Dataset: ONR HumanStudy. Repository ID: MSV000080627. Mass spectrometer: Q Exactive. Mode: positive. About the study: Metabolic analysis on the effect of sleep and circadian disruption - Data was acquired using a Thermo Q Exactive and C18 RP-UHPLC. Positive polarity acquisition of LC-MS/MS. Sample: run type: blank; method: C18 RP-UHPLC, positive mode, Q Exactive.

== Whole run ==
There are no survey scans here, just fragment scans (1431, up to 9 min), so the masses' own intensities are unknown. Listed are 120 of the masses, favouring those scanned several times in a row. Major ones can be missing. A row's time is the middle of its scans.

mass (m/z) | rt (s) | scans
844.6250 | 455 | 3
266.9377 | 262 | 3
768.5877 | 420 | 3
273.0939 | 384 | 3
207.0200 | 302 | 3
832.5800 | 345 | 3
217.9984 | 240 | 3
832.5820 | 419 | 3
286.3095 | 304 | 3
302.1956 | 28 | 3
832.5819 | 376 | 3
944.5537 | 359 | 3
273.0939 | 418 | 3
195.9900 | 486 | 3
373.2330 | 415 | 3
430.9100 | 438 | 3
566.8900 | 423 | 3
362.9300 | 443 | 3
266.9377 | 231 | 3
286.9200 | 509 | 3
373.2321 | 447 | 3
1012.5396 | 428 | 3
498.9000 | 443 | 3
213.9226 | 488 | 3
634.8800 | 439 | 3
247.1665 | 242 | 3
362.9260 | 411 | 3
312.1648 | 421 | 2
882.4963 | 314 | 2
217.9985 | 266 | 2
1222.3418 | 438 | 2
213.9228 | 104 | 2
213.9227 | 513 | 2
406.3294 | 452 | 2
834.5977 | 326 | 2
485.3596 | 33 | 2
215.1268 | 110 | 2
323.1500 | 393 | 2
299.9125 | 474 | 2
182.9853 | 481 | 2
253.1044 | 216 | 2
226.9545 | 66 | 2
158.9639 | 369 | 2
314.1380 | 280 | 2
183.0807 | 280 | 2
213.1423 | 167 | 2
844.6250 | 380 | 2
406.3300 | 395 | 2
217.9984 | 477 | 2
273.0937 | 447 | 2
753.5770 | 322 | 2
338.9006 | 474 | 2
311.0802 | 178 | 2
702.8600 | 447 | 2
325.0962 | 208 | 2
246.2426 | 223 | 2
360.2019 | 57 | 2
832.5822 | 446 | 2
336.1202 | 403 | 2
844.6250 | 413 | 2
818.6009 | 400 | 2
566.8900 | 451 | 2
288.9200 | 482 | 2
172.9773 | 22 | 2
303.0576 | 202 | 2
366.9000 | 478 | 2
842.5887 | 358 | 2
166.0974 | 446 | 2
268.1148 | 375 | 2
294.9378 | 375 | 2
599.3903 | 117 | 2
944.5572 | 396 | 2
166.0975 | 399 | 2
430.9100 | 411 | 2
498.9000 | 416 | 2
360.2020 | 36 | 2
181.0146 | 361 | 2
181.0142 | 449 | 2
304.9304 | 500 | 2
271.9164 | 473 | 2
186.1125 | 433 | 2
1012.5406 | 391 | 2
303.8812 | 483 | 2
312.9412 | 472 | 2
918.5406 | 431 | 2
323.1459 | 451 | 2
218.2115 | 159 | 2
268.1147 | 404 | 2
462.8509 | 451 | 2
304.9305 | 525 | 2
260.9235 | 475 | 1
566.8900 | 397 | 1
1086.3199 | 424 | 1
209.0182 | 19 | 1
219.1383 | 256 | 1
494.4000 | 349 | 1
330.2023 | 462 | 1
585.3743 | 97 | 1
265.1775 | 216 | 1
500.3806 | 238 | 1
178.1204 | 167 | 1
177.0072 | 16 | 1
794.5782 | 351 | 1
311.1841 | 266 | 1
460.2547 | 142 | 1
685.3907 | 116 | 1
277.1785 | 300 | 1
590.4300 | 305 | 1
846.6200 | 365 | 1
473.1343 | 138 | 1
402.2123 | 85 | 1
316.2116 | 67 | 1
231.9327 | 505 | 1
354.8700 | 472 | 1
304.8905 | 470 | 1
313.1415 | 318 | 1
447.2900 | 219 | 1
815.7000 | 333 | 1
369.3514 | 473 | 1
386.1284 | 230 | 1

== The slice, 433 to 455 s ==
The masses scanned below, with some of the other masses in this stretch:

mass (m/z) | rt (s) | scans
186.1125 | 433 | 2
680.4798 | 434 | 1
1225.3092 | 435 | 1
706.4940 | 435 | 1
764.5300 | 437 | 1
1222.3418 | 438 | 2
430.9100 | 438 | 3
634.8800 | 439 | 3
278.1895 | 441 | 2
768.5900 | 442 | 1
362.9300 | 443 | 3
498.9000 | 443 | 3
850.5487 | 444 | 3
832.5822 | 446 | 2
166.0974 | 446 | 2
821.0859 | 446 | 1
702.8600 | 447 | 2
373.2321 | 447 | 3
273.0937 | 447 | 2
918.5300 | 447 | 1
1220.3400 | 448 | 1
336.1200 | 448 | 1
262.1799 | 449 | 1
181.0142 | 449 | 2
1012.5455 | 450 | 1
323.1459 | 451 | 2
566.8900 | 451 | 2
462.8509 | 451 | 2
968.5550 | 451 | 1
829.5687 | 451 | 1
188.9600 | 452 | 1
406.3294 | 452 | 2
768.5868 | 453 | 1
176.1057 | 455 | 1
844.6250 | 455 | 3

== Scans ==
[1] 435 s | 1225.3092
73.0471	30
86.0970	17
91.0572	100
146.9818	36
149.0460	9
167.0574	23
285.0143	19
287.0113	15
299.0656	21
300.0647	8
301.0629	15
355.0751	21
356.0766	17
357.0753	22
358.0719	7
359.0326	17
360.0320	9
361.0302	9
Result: Not annotated.

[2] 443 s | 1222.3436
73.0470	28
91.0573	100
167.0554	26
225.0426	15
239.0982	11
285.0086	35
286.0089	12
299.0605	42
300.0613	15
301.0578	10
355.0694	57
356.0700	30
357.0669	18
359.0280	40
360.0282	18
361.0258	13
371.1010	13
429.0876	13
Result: Reads as siloxane background ion. Confidence 0.95.

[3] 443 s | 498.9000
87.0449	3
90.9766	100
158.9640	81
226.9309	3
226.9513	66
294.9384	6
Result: Reads as salt cluster ion. Confidence 0.96.

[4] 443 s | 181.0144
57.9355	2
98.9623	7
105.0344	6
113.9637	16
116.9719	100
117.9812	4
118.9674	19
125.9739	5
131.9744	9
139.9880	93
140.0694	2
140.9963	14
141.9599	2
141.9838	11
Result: Reads as inorganic or metal-containing ion. Confidence 0.80.

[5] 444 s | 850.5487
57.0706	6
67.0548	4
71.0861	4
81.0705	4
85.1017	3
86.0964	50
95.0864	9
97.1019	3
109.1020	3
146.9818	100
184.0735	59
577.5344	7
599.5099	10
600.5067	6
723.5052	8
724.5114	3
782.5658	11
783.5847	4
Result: No confident match or formula.

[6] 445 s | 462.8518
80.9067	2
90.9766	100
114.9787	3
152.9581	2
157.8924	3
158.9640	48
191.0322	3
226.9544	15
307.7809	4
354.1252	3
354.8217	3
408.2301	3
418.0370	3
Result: Reads as salt cluster ion (C4H8O10Cl2Na6K+). Confidence 0.87.

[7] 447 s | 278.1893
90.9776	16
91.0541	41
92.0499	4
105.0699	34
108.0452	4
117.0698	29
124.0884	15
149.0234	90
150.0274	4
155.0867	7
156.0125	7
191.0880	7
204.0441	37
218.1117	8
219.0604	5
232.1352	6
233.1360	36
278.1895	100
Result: The ion is C20H24N+.

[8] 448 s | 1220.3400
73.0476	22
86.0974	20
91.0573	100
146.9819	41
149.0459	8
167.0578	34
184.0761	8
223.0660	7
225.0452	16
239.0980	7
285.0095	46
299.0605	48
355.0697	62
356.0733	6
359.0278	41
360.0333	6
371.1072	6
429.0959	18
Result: Reads as siloxane background ion. Confidence 0.95.

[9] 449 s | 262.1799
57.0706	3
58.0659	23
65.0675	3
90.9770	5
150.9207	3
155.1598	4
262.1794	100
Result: C16H24NO2+; most likely C16H23NO2 as [M+H]+. No structure assigned. This scan alone may not settle the call. Confidence 0.78.
Chance of each structure for C16H25NO3 [M+H-H2O]+: Axomadol, COc1cccc(C2(O)CC(O)CCC2CN(C)C)c1, p=0.11; something else, p=0.89
Peak assignments: 57.0706 C4H9+; 58.0659 C3H8N+; 262.1794 C16H24NO2+ (precursor)

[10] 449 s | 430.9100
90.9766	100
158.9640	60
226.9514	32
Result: Reads as salt cluster ion. Confidence 0.80.

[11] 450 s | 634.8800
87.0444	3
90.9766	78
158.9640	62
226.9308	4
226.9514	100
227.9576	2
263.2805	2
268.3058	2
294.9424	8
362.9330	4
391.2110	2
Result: Reads as salt cluster ion. Confidence 0.80.

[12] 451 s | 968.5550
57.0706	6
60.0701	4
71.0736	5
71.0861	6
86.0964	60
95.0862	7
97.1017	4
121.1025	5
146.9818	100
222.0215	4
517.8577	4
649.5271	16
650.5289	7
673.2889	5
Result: No confident match or formula.

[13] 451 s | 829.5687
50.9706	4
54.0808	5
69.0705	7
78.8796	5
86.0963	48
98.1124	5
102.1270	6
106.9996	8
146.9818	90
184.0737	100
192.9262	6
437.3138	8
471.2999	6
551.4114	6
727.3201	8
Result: Tentative composition C44H82N2O10P+. This ion alone may not settle the call. Confidence 0.84.
Peak assignments: 69.0705 C5H9+; 86.0963 C5H12N+; 102.1270 C6H16N+; 184.0737 C5H15NO4P+; 471.2999 C24H44N2O5P+

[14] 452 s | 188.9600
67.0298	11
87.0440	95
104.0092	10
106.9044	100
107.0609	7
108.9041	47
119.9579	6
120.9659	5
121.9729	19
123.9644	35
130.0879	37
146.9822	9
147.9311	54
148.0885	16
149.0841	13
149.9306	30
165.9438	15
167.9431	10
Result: Reads as inorganic or metal-containing ion. Confidence 0.80.

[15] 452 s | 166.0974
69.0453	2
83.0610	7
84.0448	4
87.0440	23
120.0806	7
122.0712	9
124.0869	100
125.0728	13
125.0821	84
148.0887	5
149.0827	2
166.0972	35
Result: The ion is C8H12N3O+. This scan alone may not settle the call.

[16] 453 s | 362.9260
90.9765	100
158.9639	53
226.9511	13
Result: Reads as salt cluster ion. Confidence 0.94.

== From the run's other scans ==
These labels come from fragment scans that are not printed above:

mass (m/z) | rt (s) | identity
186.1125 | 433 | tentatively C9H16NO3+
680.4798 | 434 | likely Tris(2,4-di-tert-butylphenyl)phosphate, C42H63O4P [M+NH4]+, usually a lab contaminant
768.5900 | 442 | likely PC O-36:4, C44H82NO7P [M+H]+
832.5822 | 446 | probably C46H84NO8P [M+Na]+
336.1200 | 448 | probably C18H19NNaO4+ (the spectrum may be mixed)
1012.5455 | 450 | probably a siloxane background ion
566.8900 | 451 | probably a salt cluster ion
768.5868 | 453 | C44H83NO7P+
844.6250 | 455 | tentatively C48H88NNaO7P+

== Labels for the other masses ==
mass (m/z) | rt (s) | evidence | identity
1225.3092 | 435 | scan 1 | unknown
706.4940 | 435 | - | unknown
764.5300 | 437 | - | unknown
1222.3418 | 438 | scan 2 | probably a siloxane background ion
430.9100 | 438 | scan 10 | probably a salt cluster ion
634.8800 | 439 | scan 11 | probably a salt cluster ion
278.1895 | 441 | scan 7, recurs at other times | probably C20H24N+ (perhaps background, or a peak's tail)
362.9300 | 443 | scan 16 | probably a salt cluster ion
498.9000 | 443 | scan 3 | probably a salt cluster ion
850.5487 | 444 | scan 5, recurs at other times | unknown (perhaps background, or a peak's tail)
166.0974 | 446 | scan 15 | probably C8H12N3O+
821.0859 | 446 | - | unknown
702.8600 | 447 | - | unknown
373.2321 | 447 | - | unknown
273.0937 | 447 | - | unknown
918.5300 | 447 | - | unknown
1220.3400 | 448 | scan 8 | probably a siloxane background ion
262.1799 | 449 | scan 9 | probably C16H23NO2 [M+H]+
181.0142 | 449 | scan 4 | probably an inorganic or metal-containing ion
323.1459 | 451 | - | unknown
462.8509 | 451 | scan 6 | probably a salt cluster ion
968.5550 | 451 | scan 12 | unknown
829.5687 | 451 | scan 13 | tentatively C44H82N2O10P+
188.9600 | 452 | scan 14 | probably an inorganic or metal-containing ion
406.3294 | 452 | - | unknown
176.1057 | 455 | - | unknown